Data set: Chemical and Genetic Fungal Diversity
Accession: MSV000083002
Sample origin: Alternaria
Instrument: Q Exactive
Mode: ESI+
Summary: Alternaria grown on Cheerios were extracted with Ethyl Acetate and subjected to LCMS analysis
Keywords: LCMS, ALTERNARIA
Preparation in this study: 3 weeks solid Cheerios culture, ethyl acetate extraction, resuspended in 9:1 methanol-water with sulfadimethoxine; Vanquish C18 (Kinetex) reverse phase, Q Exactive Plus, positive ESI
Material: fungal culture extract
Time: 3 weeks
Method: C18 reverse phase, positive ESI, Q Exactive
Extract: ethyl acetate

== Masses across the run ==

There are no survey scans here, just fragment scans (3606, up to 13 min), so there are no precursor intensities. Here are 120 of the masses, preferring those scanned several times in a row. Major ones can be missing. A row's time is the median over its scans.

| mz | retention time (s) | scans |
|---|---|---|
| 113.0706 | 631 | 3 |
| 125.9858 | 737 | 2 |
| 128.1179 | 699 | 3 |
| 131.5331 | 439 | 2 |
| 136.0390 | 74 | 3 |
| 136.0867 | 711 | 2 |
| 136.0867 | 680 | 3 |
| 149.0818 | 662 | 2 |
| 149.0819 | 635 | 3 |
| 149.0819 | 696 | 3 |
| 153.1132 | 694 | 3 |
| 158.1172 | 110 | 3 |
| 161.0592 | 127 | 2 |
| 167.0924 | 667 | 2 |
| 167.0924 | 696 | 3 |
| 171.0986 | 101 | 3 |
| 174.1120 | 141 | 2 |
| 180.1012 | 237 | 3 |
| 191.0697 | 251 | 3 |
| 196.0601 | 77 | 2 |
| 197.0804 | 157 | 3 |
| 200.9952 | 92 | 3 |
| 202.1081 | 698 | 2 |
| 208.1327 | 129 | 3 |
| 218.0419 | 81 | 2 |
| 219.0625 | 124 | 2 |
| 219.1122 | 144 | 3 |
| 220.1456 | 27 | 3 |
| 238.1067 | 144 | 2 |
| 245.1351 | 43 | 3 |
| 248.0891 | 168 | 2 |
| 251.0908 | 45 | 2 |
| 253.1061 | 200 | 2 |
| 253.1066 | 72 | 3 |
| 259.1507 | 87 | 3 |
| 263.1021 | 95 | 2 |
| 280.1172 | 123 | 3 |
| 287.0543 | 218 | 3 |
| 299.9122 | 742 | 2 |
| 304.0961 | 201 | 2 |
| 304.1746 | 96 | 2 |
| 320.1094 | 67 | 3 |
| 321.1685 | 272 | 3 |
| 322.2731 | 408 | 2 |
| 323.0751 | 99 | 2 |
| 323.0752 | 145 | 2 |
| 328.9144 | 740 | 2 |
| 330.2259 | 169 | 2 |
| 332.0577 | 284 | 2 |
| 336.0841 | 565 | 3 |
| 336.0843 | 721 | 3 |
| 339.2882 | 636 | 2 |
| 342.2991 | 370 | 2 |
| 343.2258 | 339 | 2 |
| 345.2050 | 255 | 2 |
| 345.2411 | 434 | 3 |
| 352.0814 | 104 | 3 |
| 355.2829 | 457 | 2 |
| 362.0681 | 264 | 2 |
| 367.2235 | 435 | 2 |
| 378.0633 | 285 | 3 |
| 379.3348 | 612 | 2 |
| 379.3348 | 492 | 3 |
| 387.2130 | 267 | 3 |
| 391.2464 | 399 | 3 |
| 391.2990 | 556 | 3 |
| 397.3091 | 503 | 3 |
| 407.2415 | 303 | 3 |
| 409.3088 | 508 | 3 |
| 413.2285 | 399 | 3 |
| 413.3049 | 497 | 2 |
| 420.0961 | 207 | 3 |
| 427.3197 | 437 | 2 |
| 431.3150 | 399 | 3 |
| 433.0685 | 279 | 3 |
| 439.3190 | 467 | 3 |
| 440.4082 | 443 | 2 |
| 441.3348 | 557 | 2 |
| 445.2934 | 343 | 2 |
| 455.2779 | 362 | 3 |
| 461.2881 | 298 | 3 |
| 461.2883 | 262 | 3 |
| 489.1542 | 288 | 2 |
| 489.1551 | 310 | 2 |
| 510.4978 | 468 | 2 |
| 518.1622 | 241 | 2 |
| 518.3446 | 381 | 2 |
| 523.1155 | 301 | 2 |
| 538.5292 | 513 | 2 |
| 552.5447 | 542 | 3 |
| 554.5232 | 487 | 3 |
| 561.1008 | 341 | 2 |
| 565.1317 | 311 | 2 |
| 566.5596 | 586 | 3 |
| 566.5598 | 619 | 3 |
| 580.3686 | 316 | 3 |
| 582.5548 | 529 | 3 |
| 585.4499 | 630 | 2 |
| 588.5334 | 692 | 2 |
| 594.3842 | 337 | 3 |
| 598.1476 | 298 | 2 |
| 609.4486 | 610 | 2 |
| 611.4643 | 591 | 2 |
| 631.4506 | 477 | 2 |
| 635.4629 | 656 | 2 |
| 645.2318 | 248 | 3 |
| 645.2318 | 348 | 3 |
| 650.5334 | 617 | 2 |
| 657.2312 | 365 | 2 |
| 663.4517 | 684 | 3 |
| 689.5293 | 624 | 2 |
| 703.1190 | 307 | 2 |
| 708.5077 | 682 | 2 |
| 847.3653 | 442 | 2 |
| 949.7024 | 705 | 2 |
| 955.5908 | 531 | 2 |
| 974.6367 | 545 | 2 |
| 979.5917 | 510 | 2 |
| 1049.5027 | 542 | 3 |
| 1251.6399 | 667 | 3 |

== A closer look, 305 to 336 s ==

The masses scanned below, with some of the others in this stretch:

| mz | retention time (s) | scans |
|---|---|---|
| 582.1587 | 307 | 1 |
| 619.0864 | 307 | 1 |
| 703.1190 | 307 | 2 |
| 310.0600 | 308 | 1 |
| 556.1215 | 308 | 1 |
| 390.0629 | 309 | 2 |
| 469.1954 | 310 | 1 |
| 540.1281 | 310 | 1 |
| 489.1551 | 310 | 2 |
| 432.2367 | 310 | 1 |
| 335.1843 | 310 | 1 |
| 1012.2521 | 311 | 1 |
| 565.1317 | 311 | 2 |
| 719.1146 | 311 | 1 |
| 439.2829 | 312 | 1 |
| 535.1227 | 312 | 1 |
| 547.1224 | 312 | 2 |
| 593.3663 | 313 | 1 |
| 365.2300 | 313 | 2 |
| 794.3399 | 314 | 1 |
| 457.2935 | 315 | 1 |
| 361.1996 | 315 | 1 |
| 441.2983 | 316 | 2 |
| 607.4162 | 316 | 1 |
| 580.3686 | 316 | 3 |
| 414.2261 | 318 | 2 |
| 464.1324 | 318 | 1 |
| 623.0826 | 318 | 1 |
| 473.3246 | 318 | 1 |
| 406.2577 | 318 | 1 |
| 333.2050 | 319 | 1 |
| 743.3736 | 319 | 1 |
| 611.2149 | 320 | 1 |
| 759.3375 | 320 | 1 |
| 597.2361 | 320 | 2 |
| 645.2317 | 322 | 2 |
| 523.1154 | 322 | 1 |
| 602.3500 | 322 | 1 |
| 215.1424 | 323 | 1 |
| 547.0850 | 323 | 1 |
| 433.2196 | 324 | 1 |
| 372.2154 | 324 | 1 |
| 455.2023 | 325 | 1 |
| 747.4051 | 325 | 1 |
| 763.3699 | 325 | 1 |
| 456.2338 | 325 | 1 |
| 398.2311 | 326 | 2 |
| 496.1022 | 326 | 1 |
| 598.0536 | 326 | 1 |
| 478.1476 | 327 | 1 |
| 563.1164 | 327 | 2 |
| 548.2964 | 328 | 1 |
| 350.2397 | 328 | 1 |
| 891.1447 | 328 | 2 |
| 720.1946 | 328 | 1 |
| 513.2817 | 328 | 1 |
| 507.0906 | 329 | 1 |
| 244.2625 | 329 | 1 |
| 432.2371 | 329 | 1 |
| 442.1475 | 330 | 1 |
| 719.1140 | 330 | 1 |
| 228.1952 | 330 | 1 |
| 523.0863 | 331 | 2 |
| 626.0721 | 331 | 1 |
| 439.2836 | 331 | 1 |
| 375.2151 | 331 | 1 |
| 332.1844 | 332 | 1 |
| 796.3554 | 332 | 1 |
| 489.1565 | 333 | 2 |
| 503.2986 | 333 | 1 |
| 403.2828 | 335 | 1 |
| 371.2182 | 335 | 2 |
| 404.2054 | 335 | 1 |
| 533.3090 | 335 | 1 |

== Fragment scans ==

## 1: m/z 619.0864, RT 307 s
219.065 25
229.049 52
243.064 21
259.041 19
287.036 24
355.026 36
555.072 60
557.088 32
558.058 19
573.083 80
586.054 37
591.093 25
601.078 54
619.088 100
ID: Ion C20H25F2N2O16S+; neutral C20H24F2N2O16S, RDBE 9; structure open.
Peaks:
- 555.072 C19H21F2N2O13S+ loss of CH2O2 + H2O
- 557.088 C19H23F2N2O13S+ loss of CH2O3
- 558.058 C18H20F2N2O14S+•
- 573.083 C19H23F2N2O14S+ loss of CH2O2
- 586.054 C19H20F2N2O15S+•
- 591.093 C19H25F2N2O15S+ loss of CO
- 601.078 C20H23F2N2O15S+ loss of H2O
- 619.088 C20H25F2N2O16S+ (precursor)

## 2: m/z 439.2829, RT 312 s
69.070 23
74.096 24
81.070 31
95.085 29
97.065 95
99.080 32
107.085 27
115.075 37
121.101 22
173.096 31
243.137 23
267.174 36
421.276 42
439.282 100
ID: Composition C28H39O4+; not identified further. Estimated probability 0.95.
Peaks:
- 69.070 C5H9+
- 81.070 C6H9+
- 95.085 C7H11+
- 97.065 C6H9O+
- 99.080 C6H11O+
- 107.085 C8H11+
- 115.075 C6H11O2+
- 121.101 C9H13+
- 173.096 C12H13O+
- 243.137 C16H19O2+ loss of C12H20O2
- 267.174 C19H23O+ loss of C9H16O3
- 439.282 C28H39O4+ (precursor)

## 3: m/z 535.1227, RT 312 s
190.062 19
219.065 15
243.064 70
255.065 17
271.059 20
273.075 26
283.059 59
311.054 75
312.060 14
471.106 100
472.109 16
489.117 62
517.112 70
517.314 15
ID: Ion C28H23O11+, likely [M+H]+ of C28H22O11; structure open. Estimated probability 0.95.
Possible structures for C28H22O11 [M+H]+ (probability):
- 19% ustilaginoidin I, Cc1cc(=O)c2c(O)c3c(cc2o1)C(c1c(O)cc(O)c2c(O)c4c(cc12)OC(CO)CC4=O)C(O)=CC3O
- 81% not listed
Peaks:
- 190.062 C11H10O3+•
- 219.065 C12H11O4+
- 243.064 C14H11O4+
- 255.065 C15H11O4+
- 271.059 C15H11O5+
- 273.075 C15H13O5+
- 283.059 C16H11O5+
- 311.054 C17H11O6+
- 471.106 C27H19O8+ loss of CH2O2 + H2O
- 489.117 C27H21O9+ loss of CH2O2
- 517.112 C28H21O10+ loss of H2O

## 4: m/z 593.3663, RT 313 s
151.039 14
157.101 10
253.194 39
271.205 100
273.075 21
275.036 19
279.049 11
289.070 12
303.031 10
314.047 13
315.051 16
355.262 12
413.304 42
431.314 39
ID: Ion C33H53O9+, likely [M+H]+ of C33H52O9; structure open. Estimated probability 0.95. Likely class: Steroids and steroid derivatives.
Peaks:
- 151.039 C8H7O3+
- 157.101 C12H13+
- 253.194 C19H25+
- 271.205 C19H27O+
- 273.075 C15H13O5+
- 279.049 C13H11O7+
- 289.070 C15H13O6+
- 355.262 C24H35O2+
- 413.304 C27H41O3+ loss of C6H12O6
- 431.314 C27H43O4+ loss of C6H10O5

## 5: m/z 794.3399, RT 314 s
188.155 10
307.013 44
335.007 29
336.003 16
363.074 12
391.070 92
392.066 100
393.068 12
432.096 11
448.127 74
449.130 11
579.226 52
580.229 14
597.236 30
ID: Formula: undetermined. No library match.

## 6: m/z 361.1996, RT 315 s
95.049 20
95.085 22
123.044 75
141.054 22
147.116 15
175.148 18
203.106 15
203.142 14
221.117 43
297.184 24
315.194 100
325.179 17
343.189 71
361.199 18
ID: Composition C21H29O5+; not identified further. Estimated probability 1.00. Likely class: Prenol lipids.
Peaks:
- 95.049 C6H7O+
- 95.085 C7H11+
- 123.044 C7H7O2+
- 141.054 C7H9O3+
- 147.116 C11H15+
- 175.148 C13H19+ loss of C8H10O5
- 203.106 C13H15O2+ loss of C8H14O3
- 203.142 C14H19O+ loss of C7H10O4
- 221.117 C13H17O3+ loss of C8H12O2
- 297.184 C20H25O2+ loss of CH2O2 + H2O
- 315.194 C20H27O3+ loss of CH2O2
- 325.179 C21H25O3+ loss of 2 H2O
- 343.189 C21H27O4+ loss of H2O
- 361.199 C21H29O5+ (precursor)

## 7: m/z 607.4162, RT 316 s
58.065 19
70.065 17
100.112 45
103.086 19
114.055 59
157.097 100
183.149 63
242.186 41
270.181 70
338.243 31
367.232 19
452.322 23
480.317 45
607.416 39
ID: Ion C31H55N6O6+, likely [M+H]+ of C31H54N6O6; structure open. Estimated probability 0.99.
Peaks:
- 58.065 C3H8N+
- 70.065 C4H8N+
- 100.112 C6H14N+
- 103.086 C4H11N2O+
- 114.055 C5H8NO2+
- 157.097 C7H13N2O2+
- 183.149 C10H19N2O+
- 242.186 C12H24N3O2+
- 270.181 C13H24N3O3+
- 338.243 C18H32N3O3+
- 367.232 C18H31N4O4+
- 452.322 C23H42N5O4+ loss of C8H13NO2
- 480.317 C24H42N5O5+ loss of C7H13NO
- 607.416 C31H55N6O6+ (precursor)

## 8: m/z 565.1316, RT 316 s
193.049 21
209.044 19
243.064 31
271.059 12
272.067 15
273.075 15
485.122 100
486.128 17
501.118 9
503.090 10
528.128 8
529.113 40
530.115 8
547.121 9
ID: Ion C29H25O12+, likely [M+H]+ of C29H24O12; structure open. Estimated probability 0.95.
Possible structures for C29H24O12 [M+H]+ (probability):
- 13% COc1cc(O)c(C(=O)O)c(-c2c(C)cc(O)c(O)c2-c2c(O)c(O)cc(C)c2-c2cc(O)cc(O)c2C(=O)O)c1 (in silico)
- 87% not listed
Peaks:
- 193.049 C10H9O4+
- 209.044 C10H9O5+
- 243.064 C14H11O4+
- 271.059 C15H11O5+
- 272.067 C15H12O5+•
- 273.075 C15H13O5+
- 485.122 C28H21O8+ loss of CH4O4
- 501.118 C28H21O9+ loss of CH2O2 + H2O
- 529.113 C29H21O10+ loss of 2 H2O
- 547.121 C29H23O11+ loss of H2O

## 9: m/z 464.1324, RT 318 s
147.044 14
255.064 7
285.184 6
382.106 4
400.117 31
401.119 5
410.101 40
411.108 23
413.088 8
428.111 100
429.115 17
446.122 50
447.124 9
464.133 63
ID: Composition C25H22NO8+; not identified further. Estimated probability 0.99.
Peaks:
- 147.044 C9H7O2+
- 255.064 C15H11O4+
- 382.106 C24H16NO4+
- 400.117 C24H18NO5+ loss of CH2O2 + H2O
- 410.101 C25H16NO5+ loss of 3 H2O
- 411.108 C22H19O8+ loss of C3H3N
- 428.111 C25H18NO6+ loss of 2 H2O
- 446.122 C25H20NO7+ loss of H2O
- 464.133 C25H22NO8+ (precursor)

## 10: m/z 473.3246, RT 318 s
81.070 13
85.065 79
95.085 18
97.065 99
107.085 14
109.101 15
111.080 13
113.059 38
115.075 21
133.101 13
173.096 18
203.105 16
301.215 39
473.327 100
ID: Composition C29H45O5+; not identified further. Estimated probability 0.99.
Peaks:
- 81.070 C6H9+
- 85.065 C5H9O+
- 95.085 C7H11+
- 97.065 C6H9O+
- 107.085 C8H11+
- 109.101 C8H13+
- 111.080 C7H11O+
- 113.059 C6H9O2+
- 115.075 C6H11O2+
- 133.101 C10H13+
- 173.096 C12H13O+
- 203.105 C13H15O2+
- 301.215 C20H29O2+ loss of C9H16O3
- 473.327 C29H45O5+ (precursor)

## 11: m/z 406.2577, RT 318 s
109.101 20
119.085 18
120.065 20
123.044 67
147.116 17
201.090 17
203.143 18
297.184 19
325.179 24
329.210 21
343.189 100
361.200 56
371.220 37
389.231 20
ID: Composition C23H36NO5+; not identified further. Estimated probability 0.99. Likely class: Prenol lipids.
Peaks:
- 109.101 C8H13+
- 119.085 C9H11+
- 123.044 C7H7O2+
- 147.116 C11H15+
- 201.090 C13H13O2+
- 203.143 C14H19O+
- 297.184 C20H25O2+
- 325.179 C21H25O3+
- 329.210 C21H29O3+ loss of C2H7NO2
- 343.189 C21H27O4+
- 361.200 C21H29O5+ loss of C2H7N
- 371.220 C23H31O4+ loss of H2O + NH3
- 389.231 C23H33O5+ loss of NH3

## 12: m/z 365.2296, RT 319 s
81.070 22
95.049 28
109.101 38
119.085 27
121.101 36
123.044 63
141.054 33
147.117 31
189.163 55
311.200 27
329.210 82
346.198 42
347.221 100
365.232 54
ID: Ion C21H33O5+, likely [M+H]+ of C21H32O5; structure open. Estimated probability 0.92.
Peaks:
- 81.070 C6H9+
- 95.049 C6H7O+
- 109.101 C8H13+
- 119.085 C9H11+
- 121.101 C9H13+
- 123.044 C7H7O2+
- 141.054 C7H9O3+
- 147.117 C11H15+
- 189.163 C14H21+ loss of C7H12O5
- 311.200 C21H27O2+ loss of 3 H2O
- 329.210 C21H29O3+ loss of 2 H2O
- 347.221 C21H31O4+ loss of H2O
- 365.232 C21H33O5+ (precursor)

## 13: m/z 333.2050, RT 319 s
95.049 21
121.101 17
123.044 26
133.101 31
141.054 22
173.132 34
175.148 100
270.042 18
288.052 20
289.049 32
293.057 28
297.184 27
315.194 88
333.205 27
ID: Composition C20H29O4+; not identified further. Estimated probability 1.00.
Peaks:
- 95.049 C6H7O+
- 121.101 C9H13+
- 123.044 C7H7O2+
- 133.101 C10H13+
- 141.054 C7H9O3+ loss of C13H20O
- 173.132 C13H17+ loss of C7H12O4
- 175.148 C13H19+ loss of C7H10O4
- 297.184 C20H25O2+ loss of 2 H2O
- 315.194 C20H27O3+ loss of H2O
- 333.205 C20H29O4+ (precursor)

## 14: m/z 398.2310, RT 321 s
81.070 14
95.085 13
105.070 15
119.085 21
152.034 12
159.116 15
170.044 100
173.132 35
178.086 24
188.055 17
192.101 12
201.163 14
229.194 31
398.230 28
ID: Ion C24H32NO4+, likely [M+H]+ of C24H31NO4; structure open. Estimated probability 0.87.
Possible structures for C24H31NO4 [M+H]+ (probability):
- 8% CC=CC=CC1C=CC2CC(C)CCC2C1(C)C(=O)c1c(O)[nH]c(C(C)=O)c1O
- 5% Altercrasin E, CC=CC1C=C2C=CC3CC(C)CCC3C2(C)C(=O)C12C(=O)NC(C(C)O)C2=O
- 87% not listed
Peaks:
- 81.070 C6H9+
- 95.085 C7H11+
- 105.070 C8H9+
- 119.085 C9H11+
- 152.034 C7H6NO3+
- 159.116 C12H15+
- 170.044 C7H8NO4+
- 173.132 C13H17+
- 178.086 C10H12NO2+
- 192.101 C11H14NO2+
- 201.163 C15H21+ loss of C9H11NO4
- 229.194 C17H25+ loss of C7H7NO4
- 398.230 C24H32NO4+ (precursor)

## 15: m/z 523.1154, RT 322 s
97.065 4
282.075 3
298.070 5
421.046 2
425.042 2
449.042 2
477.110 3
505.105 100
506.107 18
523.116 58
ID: Losses from the precursor: H2O to 505.105. Ranked ion formulas (unconfirmed): C26H23N2O8S+ 0.68. If C26H23N2O8S+: peaks explained: 505.105 C26H21N2O7S+, 298.070 C16H12NO5+. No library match.

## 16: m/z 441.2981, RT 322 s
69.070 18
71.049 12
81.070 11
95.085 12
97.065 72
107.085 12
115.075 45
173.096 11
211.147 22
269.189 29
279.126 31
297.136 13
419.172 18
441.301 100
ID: Composition C28H41O4+; not identified further. Estimated probability 0.99.
Peaks:
- 69.070 C5H9+
- 71.049 C4H7O+
- 81.070 C6H9+
- 95.085 C7H11+
- 97.065 C6H9O+
- 107.085 C8H11+
- 115.075 C6H11O2+
- 173.096 C12H13O+
- 211.147 C16H19+
- 269.189 C19H25O+ loss of C9H16O3
- 441.301 C28H41O4+ (precursor)

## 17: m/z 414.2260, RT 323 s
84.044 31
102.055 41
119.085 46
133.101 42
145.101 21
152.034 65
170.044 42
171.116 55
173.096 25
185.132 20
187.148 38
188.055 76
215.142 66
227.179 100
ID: Composition C24H32NO5+; not identified further. Estimated probability 0.99.
Peaks:
- 84.044 C4H6NO+
- 102.055 C4H8NO2+
- 119.085 C9H11+
- 133.101 C10H13+
- 145.101 C11H13+
- 152.034 C7H6NO3+
- 170.044 C7H8NO4+
- 171.116 C13H15+
- 173.096 C12H13O+
- 185.132 C14H17+
- 187.148 C14H19+
- 188.055 C7H10NO5+
- 215.142 C15H19O+ loss of C9H13NO4
- 227.179 C17H23+ loss of C7H9NO5

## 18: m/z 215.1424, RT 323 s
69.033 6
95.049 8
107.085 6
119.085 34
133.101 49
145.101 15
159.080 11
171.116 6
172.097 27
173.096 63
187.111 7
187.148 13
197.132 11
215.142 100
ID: Composition C15H19O+; not identified further. Estimated probability 1.00.
Peaks:
- 69.033 C4H5O+ loss of C11H14
- 95.049 C6H7O+ loss of C9H12
- 107.085 C8H11+ loss of C7H8O
- 119.085 C9H11+ loss of C6H8O
- 133.101 C10H13+ loss of C5H6O
- 145.101 C11H13+ loss of C4H6O
- 159.080 C11H11O+ loss of C4H8
- 171.116 C13H15+ loss of C2H4O
- 173.096 C12H13O+ loss of C3H6
- 187.111 C13H15O+ loss of C2H4
- 187.148 C14H19+ loss of CO
- 197.132 C15H17+ loss of H2O
- 215.142 C15H19O+ (precursor)

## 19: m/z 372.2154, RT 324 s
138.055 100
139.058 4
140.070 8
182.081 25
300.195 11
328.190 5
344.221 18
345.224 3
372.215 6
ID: Composition C22H30NO4+; not identified further. Estimated probability 0.95.
Peaks:
- 138.055 C7H8NO2+
- 140.070 C7H10NO2+
- 182.081 C9H12NO3+ loss of C13H18O
- 300.195 C19H26NO2+ loss of C3H4O2
- 328.190 C20H26NO3+ loss of C2H4O
- 344.221 C21H30NO3+ loss of CO
- 372.215 C22H30NO4+ (precursor)

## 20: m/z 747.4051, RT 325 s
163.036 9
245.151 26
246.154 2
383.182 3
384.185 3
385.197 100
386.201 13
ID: Composition C42H60NaO10+; not identified further. Estimated probability 0.97. Likely class: Naphthopyrans.
Peaks:
- 163.036 C7H8NaO3+
- 245.151 C14H22NaO2+
- 385.197 C21H30NaO5+

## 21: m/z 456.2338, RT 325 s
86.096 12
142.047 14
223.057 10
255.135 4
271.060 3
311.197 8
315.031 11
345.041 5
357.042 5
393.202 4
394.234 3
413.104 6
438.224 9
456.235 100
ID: Ion C24H35NNaO6+, likely [M+Na]+ of C24H35NO6; structure open. Estimated probability 0.95.
Peaks:
- 86.096 C5H12N+
- 142.047 C4H9NNaO3+
- 223.057 C9H12NaO5+
- 255.135 C15H20NaO2+
- 311.197 C19H28NaO2+ loss of C5H7NO4
- 393.202 C23H30NaO4+ loss of CH5NO2
- 394.234 C23H33NNaO3+ loss of CH2O3
- 438.224 C24H33NNaO5+ loss of H2O
- 456.235 C24H35NNaO6+ (precursor)

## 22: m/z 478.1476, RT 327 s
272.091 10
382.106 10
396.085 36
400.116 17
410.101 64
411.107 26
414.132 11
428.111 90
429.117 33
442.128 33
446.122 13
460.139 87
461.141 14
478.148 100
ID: Composition C26H24NO8+; not identified further. Estimated probability 0.96.
Peaks:
- 272.091 C15H14NO4+
- 382.106 C24H16NO4+
- 396.085 C24H14NO5+
- 400.116 C24H18NO5+ loss of C2H6O3
- 410.101 C25H16NO5+
- 414.132 C25H20NO5+ loss of CH2O2 + H2O
- 428.111 C25H18NO6+
- 442.128 C26H20NO6+ loss of 2 H2O
- 446.122 C25H20NO7+ loss of CH4O
- 460.139 C26H22NO7+ loss of H2O
- 478.148 C26H24NO8+ (precursor)

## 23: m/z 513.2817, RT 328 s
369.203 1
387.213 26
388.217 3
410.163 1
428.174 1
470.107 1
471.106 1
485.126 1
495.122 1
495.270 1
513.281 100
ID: Ion C28H42NaO7+, likely [M+Na]+ of C28H42O7; structure open. Estimated probability 0.96.
Peaks:
- 369.203 C21H30NaO4+ loss of C7H12O3
- 387.213 C21H32NaO5+ loss of C7H10O2
- 513.281 C28H42NaO7+ (precursor)

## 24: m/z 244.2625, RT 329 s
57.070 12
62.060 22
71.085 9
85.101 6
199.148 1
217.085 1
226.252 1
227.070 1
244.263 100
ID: Ion C15H34NO+, likely [M+H]+ of C15H33NO; structure open. Estimated probability 0.99.
Possible structures for C15H33NO [M+H]+ (probability):
- 16% 2-(tridecan-2-ylamino)ethanol, CCCCCCCCCCCC(C)NCCO
- 84% not listed
Peaks:
- 57.070 C4H9+ loss of C11H25NO
- 62.060 C2H8NO+ loss of C13H26
- 71.085 C5H11+ loss of C10H23NO
- 85.101 C6H13+ loss of C9H21NO
- 244.263 C15H34NO+ (precursor)

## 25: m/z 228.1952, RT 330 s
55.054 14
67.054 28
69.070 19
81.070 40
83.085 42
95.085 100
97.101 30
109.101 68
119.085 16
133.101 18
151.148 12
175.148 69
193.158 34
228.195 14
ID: Composition C13H26NO2+; not identified further. Estimated probability 1.00. Likely class: Fatty Acyls.
Peaks:
- 55.054 C4H7+ loss of C9H19NO2
- 67.054 C5H7+ loss of C8H19NO2
- 69.070 C5H9+ loss of C8H17NO2
- 81.070 C6H9+ loss of C7H17NO2
- 83.085 C6H11+ loss of C7H15NO2
- 95.085 C7H11+ loss of C6H15NO2
- 97.101 C7H13+ loss of C6H13NO2
- 109.101 C8H13+ loss of C5H13NO2
- 119.085 C9H11+
- 133.101 C10H13+
- 151.148 C11H19+ loss of C2H7NO2
- 175.148 C13H19+ loss of 2 H2O + NH3
- 193.158 C13H21O+ loss of H2O + NH3
- 228.195 C13H26NO2+ (precursor)

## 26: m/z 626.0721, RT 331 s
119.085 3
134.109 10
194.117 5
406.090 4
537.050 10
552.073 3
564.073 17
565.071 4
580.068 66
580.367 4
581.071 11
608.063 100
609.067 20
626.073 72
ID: Formula only (level 4): C20H23ClF3NO16, [M+H]+.
Peaks:
- 194.117 C11H16NO2+
- 564.073 C19H22ClF3NO13+ loss of CH2O3
- 580.068 C19H22ClF3NO14+ loss of CH2O2
- 608.063 C20H22ClF3NO15+ loss of H2O
- 626.073 C20H24ClF3NO16+ (precursor)

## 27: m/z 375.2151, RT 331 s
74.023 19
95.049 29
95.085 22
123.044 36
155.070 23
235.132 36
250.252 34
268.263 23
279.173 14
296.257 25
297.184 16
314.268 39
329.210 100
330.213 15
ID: Ion C22H31O5+, likely [M+H]+ of C22H30O5; structure open. Estimated probability 0.90. Likely class: Prenol lipids.
Peaks:
- 95.049 C6H7O+
- 95.085 C7H11+
- 123.044 C7H7O2+
- 155.070 C8H11O3+
- 235.132 C14H19O3+ loss of C8H12O2
- 279.173 C20H23O+
- 297.184 C20H25O2+ loss of C2H6O3
- 329.210 C21H29O3+ loss of CH2O2

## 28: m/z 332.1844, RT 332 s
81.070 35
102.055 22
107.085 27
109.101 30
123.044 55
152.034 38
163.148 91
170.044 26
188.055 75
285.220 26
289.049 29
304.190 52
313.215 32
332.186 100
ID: Composition C19H26NO4+; not identified further. Estimated probability 0.97.
Peaks:
- 81.070 C6H9+
- 102.055 C4H8NO2+
- 107.085 C8H11+
- 109.101 C8H13+
- 123.044 C7H7O2+
- 152.034 C7H6NO3+ loss of C12H20O
- 163.148 C12H19+ loss of C7H7NO4
- 170.044 C7H8NO4+ loss of C12H18
- 304.190 C18H26NO3+ loss of CO
- 332.186 C19H26NO4+ (precursor)

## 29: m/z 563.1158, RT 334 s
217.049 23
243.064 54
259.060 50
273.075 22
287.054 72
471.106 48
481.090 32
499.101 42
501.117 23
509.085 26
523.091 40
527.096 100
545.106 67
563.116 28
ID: Ion C29H23O12+, likely [M+H]+ of C29H22O12; structure open. Estimated probability 0.96.
Peaks:
- 217.049 C12H9O4+
- 243.064 C14H11O4+
- 259.060 C14H11O5+
- 273.075 C15H13O5+
- 287.054 C15H11O6+
- 471.106 C27H19O8+ loss of C2H4O4
- 481.090 C28H17O8+
- 499.101 C28H19O9+ loss of CH2O2 + H2O
- 501.117 C28H21O9+ loss of CH2O3
- 509.085 C29H17O9+ loss of 3 H2O
- 527.096 C29H19O10+ loss of 2 H2O
- 545.106 C29H21O11+ loss of H2O
- 563.116 C29H23O12+ (precursor)

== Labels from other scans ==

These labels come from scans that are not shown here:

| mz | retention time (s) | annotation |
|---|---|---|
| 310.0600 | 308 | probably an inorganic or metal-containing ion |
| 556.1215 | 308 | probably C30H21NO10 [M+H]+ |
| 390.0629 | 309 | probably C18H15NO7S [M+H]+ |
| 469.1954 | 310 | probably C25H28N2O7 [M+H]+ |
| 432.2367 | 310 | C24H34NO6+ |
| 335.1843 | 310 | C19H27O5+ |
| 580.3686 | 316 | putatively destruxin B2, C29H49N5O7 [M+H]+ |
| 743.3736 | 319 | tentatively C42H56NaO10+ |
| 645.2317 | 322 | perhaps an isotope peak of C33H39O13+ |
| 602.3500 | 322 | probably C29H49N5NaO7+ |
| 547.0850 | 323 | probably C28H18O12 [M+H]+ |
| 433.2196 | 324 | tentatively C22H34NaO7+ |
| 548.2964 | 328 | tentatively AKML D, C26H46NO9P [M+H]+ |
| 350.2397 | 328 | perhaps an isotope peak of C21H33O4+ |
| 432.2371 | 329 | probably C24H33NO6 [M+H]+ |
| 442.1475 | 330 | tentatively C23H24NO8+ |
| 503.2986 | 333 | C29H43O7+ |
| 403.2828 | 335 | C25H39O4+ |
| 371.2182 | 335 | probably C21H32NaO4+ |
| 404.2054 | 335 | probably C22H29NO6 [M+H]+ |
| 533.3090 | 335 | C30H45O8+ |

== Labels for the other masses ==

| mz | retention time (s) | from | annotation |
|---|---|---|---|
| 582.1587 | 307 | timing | probably [M+NH4]+ of the molecule that gives 565.1317 (C29H24O12) |
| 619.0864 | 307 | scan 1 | C20H25F2N2O16S+ |
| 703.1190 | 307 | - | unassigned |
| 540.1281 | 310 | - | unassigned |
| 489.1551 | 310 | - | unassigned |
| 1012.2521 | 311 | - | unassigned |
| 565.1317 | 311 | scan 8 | probably C29H24O12 [M+H]+ |
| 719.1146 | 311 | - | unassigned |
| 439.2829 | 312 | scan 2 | C28H39O4+ |
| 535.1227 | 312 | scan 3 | probably C28H22O11 [M+H]+ |
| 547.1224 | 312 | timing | probably [M+H-H2O]+ of the molecule that gives 565.1317 (C29H24O12) |
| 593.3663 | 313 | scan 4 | probably C33H52O9 [M+H]+ |
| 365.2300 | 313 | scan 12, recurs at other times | probably C21H32O5 [M+H]+ (perhaps background, or a peak's tail) |
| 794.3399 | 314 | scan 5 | unassigned |
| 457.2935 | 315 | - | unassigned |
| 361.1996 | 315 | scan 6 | C21H29O5+ |
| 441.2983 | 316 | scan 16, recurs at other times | C28H41O4+ (perhaps background, or a peak's tail) |
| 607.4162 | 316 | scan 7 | probably C31H54N6O6 [M+H]+ |
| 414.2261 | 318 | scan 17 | C24H32NO5+ |
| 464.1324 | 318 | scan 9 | C25H22NO8+ |
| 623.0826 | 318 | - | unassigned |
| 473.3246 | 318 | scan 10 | C29H45O5+ |
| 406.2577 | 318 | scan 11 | C23H36NO5+ |
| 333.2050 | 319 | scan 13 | C20H29O4+ |
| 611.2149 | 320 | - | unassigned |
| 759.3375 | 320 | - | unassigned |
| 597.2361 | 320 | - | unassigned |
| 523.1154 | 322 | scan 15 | unassigned |
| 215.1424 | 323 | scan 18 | C15H19O+ |
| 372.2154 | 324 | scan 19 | C22H30NO4+ |
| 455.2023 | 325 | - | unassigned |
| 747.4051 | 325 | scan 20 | C42H60NaO10+ |
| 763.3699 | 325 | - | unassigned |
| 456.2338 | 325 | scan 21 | probably C24H35NO6 [M+Na]+ |
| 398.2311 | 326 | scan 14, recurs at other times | probably C24H31NO4 [M+H]+ (perhaps background, or a peak's tail) |
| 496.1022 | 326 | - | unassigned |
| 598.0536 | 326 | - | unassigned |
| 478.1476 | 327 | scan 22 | C26H24NO8+ |
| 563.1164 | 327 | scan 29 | probably C29H22O12 [M+H]+ |
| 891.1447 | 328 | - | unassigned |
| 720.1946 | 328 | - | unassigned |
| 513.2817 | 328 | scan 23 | probably C28H42O7 [M+Na]+ |
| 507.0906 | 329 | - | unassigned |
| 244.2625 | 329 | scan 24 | probably C15H33NO [M+H]+ |
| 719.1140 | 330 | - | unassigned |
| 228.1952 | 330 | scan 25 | C13H26NO2+ |
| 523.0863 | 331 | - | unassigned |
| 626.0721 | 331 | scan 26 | probably C20H23ClF3NO16 [M+H]+ |
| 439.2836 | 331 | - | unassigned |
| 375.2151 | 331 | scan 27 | probably C22H30O5 [M+H]+ |
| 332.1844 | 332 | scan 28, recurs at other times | C19H26NO4+ (perhaps background, or a peak's tail) |
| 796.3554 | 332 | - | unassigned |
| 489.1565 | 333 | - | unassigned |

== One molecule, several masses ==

- At 311 s, 3 masses probably come from one molecule, C29H24O12: 565.1317 [M+H]+, 582.1587 [M+NH4]+ and 547.1224 [M+H-H2O]+.